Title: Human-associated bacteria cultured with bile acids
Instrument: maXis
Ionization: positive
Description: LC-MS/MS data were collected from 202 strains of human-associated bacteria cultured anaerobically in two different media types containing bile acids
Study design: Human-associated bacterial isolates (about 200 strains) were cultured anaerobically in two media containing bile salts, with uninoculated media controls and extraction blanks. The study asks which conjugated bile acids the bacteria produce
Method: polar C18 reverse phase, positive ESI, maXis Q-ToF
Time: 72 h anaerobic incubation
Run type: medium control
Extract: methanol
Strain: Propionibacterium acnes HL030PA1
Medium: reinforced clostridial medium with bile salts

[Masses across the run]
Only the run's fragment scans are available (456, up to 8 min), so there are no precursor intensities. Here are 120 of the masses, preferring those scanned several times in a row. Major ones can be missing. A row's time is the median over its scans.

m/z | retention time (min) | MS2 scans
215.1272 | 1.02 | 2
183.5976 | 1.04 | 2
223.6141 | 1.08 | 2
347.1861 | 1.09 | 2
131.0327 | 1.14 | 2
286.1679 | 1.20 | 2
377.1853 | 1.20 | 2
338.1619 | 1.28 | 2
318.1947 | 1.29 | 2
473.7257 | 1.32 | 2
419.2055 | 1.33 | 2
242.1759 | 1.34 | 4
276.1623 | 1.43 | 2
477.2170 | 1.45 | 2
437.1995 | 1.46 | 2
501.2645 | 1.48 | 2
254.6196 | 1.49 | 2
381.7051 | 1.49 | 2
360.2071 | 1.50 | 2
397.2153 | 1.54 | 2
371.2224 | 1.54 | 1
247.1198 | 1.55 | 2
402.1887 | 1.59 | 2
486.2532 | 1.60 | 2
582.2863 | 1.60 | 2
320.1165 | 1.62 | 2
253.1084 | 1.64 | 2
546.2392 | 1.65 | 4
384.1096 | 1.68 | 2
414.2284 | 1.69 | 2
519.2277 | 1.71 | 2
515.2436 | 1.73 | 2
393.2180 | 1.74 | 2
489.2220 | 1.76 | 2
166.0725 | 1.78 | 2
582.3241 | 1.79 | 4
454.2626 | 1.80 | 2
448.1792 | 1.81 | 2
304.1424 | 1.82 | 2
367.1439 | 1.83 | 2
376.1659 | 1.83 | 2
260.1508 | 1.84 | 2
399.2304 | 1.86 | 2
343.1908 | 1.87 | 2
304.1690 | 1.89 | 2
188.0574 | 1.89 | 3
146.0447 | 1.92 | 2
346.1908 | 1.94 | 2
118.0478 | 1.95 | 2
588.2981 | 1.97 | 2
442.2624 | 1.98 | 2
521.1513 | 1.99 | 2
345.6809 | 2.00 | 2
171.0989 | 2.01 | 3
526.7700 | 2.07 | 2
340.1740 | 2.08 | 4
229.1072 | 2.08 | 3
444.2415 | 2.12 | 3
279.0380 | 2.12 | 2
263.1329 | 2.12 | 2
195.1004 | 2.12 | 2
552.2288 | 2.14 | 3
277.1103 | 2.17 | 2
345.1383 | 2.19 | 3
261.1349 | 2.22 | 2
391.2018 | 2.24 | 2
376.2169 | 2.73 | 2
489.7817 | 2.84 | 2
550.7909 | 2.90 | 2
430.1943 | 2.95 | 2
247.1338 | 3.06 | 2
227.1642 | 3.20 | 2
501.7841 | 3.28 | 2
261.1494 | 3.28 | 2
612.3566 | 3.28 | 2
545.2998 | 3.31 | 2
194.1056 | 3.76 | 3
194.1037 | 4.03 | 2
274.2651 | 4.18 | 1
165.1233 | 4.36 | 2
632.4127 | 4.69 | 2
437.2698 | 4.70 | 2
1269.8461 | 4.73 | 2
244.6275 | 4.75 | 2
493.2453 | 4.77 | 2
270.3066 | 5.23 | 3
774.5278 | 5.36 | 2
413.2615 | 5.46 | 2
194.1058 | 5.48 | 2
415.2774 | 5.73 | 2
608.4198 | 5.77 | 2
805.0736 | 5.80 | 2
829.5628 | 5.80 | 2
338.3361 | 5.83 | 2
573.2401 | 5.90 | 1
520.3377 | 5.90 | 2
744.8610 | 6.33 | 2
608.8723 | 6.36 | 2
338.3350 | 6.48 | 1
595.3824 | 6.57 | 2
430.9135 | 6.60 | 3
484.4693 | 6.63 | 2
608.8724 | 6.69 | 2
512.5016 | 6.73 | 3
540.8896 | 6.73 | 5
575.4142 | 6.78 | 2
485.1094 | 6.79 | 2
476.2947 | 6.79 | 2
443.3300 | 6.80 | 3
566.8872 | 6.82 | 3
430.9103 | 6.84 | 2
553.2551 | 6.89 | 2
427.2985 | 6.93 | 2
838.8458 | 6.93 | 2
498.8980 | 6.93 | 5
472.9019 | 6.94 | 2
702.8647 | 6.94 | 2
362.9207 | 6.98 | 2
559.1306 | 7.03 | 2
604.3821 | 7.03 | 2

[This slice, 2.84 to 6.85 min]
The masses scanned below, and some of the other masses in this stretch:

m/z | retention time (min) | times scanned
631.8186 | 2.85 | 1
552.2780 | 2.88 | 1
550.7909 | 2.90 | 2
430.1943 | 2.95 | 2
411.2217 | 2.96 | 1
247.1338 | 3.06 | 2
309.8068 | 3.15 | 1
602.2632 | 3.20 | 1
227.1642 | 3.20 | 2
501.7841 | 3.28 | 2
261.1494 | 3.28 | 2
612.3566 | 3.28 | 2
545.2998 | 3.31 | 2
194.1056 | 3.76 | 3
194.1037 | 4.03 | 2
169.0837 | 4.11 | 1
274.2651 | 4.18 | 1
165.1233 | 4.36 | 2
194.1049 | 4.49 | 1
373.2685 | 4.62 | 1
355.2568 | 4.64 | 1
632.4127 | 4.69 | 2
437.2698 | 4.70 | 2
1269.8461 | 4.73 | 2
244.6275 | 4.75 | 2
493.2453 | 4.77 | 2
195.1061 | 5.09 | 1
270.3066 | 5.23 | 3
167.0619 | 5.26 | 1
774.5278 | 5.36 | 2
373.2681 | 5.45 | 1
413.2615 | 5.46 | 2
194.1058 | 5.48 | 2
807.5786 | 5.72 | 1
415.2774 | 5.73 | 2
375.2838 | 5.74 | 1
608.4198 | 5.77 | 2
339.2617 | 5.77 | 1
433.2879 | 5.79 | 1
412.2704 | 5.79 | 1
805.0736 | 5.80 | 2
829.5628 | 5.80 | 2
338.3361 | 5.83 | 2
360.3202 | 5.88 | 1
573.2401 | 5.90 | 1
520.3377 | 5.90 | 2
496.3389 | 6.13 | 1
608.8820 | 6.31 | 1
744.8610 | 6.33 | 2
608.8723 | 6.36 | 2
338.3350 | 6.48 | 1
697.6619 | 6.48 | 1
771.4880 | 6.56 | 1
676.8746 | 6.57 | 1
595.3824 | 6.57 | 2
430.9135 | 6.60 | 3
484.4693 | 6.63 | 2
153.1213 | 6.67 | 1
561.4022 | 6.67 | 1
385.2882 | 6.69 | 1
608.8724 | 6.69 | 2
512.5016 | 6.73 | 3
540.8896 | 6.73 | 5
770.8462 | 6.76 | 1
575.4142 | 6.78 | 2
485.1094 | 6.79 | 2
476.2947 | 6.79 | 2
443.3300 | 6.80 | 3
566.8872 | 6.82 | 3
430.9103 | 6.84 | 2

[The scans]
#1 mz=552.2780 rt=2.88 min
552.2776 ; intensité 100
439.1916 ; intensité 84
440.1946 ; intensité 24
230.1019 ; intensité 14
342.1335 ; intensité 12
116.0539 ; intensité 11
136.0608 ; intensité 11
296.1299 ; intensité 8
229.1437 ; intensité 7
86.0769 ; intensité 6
Tentative composition C27H39N5NaO6+. This scan alone may not settle the call.

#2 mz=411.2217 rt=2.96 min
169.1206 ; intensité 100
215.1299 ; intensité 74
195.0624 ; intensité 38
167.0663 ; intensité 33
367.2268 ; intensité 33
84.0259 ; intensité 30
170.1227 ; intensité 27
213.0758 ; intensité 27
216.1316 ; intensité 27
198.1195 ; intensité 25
Tentative composition C23H28FN4O2+. This scan alone may not settle the call.

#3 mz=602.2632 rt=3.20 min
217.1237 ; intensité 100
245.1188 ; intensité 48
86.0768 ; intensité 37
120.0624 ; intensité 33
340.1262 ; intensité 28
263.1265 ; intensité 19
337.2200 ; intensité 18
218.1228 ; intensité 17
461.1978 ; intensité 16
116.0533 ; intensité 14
C29H40N5O7S+; most likely C29H39N5O7S as [M+H]+. No structure assigned. This scan alone may not settle the call. Confidence 0.88.
Fragment ions: 340.1262: C13H18N5O6+; 116.0533: C5H10NS+
Ranked candidates for C29H39N5O7S [M+H]+: CSCCC(NC(=O)C1CCC(=O)N1)C(=O)N1CCCC1C(=O)NC(Cc1ccccc1)C(=O)N1CCCC1C(=O)O (in silico), p=0.18; other, p=0.82

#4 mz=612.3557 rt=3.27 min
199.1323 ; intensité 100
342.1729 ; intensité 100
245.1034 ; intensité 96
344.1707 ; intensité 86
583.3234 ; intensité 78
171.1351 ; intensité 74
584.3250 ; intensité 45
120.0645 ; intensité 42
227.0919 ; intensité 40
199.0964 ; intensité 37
Neutral losses: C2H4 to 584.3250. Low-mass fragments fit 120.0645 C4H10NO3+.

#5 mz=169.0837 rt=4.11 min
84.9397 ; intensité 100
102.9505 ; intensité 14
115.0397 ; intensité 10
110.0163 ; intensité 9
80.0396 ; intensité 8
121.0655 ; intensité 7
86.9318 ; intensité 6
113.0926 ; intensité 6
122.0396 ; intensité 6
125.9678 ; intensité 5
Not annotated.

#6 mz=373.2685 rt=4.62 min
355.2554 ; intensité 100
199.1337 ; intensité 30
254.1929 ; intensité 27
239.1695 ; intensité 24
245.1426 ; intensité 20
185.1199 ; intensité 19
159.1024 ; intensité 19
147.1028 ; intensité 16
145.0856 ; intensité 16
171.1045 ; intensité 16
Low-mass fragments fit 159.1024 C8H15O3+.

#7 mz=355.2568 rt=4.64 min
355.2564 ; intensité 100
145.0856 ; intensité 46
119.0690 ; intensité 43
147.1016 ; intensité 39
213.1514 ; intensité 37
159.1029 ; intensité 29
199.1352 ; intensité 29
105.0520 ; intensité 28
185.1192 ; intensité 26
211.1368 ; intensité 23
Not annotated.

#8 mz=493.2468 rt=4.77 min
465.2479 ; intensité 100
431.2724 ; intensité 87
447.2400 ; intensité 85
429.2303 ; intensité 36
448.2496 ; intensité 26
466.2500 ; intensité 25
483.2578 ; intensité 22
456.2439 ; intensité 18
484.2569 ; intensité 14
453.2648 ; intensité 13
Tentative composition C27H33N4O5+. This scan alone may not settle the call.

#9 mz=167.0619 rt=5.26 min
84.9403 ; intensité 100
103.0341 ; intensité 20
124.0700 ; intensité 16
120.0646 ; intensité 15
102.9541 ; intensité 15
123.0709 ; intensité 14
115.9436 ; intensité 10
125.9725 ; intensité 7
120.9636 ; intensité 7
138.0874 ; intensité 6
Neutral losses: CO2 to 123.0709. Low-mass fragments fit 120.0646 C4H10NO3+.

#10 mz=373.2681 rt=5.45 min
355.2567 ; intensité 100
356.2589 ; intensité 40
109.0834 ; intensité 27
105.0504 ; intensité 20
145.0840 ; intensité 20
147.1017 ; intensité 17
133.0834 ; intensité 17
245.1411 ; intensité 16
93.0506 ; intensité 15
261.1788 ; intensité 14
Tentative composition C19H37N2O5+. This scan alone may not settle the call. Much of the strong signal is not assigned to this ion.

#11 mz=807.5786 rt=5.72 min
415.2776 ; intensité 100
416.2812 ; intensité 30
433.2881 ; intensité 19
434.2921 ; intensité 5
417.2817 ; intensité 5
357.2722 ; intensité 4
Tentative composition C48H80NaO8+. This scan alone may not settle the call. Much of the strong signal is not assigned to this ion.

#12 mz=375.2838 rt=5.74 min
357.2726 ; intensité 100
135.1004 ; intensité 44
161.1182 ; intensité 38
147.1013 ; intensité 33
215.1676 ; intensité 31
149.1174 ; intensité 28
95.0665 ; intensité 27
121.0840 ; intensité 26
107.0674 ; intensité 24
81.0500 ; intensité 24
Neutral losses: H2O to 357.2726. Low-mass fragments fit 149.1174 C7H17O3+.

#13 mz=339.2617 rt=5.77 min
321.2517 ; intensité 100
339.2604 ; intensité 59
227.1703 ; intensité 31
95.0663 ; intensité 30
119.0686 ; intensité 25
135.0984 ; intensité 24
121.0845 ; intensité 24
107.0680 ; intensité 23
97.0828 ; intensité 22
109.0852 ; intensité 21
Neutral losses: H2O to 321.2517.

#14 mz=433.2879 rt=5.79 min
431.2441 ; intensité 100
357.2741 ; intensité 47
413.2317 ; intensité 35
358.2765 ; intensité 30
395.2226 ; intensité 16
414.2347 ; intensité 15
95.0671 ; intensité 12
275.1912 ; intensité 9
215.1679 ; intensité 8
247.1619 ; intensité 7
No annotation.

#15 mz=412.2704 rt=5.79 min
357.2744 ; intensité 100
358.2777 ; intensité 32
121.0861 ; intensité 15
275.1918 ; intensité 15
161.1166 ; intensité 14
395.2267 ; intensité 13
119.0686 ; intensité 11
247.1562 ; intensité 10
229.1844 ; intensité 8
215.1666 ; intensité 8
Tentative composition C22H38NO6+. This scan alone may not settle the call. Much of the strong signal is not assigned to this ion.

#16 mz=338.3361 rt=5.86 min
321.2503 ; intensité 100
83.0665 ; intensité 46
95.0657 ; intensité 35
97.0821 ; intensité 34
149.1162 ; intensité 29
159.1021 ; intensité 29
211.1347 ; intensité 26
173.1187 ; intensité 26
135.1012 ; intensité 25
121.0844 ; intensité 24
Low-mass fragments fit 135.1012 C6H15O3+.

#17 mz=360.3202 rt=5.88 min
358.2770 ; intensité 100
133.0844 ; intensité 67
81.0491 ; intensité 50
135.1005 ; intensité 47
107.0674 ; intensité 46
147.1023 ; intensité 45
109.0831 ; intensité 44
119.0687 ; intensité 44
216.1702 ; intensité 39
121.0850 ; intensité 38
Low-mass fragments fit 147.1023 C7H15O3+, 121.0850 C5H13O3+.

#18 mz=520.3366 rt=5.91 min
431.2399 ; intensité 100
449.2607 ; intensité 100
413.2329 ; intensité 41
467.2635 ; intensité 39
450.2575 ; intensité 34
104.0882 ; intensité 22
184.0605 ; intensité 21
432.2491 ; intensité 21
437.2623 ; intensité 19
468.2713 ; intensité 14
Tentative composition C26H51NO7P+. This scan alone may not settle the call. Much of the strong signal is not assigned to this ion.

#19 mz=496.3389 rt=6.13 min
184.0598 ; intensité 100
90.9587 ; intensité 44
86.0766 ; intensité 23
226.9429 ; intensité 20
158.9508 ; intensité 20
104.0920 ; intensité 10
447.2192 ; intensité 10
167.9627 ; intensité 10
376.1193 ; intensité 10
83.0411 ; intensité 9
Tentative composition C24H51NO7P+. Confidence 0.66.
Fragment ions: 184.0598: C8H10NO4+; 90.9587: CO3P+

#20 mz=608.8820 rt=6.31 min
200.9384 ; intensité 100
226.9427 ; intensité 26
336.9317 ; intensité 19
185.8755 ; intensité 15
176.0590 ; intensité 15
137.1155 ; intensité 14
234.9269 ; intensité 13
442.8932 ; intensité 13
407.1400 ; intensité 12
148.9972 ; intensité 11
Reads as inorganic or metal-containing ion. This scan alone may not settle the call. Confidence 0.53.

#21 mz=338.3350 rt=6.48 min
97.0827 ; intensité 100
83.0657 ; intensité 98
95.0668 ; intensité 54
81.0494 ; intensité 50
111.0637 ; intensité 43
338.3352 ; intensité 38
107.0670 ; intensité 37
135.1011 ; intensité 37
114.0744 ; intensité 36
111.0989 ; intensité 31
Low-mass fragments fit 135.1011 C6H15O3+.

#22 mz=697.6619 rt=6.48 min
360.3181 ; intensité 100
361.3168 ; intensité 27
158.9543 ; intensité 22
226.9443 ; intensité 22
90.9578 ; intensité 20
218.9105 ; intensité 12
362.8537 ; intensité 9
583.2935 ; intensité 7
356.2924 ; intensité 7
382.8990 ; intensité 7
Tentative composition C44H86N2NaO2+. This scan alone may not settle the call. Much of the strong signal is not assigned to this ion.

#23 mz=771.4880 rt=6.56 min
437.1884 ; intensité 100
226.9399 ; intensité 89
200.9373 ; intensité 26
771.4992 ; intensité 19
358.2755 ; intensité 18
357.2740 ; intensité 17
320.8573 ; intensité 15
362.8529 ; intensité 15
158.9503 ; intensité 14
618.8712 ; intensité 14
Tentative composition C40H72N2O10P+. This scan alone may not settle the call. Much of the strong signal is not assigned to this ion.

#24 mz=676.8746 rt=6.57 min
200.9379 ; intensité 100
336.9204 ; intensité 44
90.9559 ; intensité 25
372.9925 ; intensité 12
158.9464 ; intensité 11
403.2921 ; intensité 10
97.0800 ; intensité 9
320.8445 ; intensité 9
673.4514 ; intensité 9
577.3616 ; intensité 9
Reads as inorganic or metal-containing ion. This scan alone may not settle the call. Confidence 0.67.

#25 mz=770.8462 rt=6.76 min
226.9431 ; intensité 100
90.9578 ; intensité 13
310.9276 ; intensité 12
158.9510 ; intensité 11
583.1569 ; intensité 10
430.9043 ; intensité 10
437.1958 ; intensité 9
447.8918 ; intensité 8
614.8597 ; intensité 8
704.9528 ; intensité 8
Reads as salt cluster ion. This scan alone may not settle the call. Confidence 0.88.

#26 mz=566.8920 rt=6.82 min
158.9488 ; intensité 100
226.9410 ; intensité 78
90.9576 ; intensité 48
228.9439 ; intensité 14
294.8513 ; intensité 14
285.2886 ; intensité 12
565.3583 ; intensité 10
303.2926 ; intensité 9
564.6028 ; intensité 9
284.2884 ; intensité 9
Reads as salt cluster ion. Confidence 0.80.

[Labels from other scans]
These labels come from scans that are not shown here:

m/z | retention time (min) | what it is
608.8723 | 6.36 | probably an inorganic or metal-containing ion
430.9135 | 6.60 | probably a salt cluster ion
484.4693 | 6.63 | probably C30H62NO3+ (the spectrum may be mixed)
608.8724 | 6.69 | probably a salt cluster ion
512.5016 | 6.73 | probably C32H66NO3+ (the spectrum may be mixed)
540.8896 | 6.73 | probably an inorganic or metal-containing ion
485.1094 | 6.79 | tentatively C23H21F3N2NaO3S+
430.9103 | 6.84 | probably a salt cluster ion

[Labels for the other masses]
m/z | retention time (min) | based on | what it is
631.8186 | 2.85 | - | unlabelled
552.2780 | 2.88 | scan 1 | tentatively C27H39N5NaO6+
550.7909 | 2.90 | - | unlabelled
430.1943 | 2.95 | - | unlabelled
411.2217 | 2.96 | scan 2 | tentatively C23H28FN4O2+
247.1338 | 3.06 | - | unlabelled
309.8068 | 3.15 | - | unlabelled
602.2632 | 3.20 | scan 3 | probably C29H39N5O7S [M+H]+
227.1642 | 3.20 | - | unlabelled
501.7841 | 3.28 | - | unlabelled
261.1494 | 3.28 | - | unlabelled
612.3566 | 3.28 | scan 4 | unlabelled
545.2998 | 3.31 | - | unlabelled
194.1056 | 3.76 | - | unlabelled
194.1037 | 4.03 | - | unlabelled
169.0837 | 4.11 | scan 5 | unlabelled
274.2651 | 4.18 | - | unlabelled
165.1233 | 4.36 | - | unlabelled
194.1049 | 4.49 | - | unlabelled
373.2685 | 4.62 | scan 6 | unlabelled
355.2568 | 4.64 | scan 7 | unlabelled
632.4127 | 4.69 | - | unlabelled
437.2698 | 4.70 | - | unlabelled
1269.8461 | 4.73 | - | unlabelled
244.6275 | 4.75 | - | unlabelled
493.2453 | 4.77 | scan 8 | tentatively C27H33N4O5+
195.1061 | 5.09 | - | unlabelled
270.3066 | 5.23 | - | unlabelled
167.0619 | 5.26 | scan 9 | unlabelled
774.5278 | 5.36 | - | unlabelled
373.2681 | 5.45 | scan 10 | tentatively C19H37N2O5+ (the spectrum may be mixed)
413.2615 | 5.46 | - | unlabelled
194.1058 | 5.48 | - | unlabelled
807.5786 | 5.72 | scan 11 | tentatively C48H80NaO8+ (the spectrum may be mixed)
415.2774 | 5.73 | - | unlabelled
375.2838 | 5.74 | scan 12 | unlabelled
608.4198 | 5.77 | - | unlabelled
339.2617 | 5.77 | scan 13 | unlabelled
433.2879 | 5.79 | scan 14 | unlabelled
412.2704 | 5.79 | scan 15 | tentatively C22H38NO6+ (the spectrum may be mixed)
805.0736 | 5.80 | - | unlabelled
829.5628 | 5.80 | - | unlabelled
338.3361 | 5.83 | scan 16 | unlabelled
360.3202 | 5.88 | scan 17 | unlabelled
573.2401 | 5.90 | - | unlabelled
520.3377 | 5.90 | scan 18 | tentatively C26H51NO7P+ (the spectrum may be mixed)
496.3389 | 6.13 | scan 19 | tentatively C24H51NO7P+
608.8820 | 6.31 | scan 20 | probably an inorganic or metal-containing ion
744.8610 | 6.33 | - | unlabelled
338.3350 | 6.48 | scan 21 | unlabelled
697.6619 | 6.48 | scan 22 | tentatively C44H86N2NaO2+ (the spectrum may be mixed)
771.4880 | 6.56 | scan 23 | tentatively C40H72N2O10P+ (the spectrum may be mixed)
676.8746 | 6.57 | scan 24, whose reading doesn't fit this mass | unlabelled
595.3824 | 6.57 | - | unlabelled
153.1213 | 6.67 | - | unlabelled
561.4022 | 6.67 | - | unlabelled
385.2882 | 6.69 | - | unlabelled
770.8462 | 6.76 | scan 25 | probably a salt cluster ion
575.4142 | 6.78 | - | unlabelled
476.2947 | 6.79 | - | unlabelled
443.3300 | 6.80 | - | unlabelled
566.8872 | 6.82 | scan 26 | probably a salt cluster ion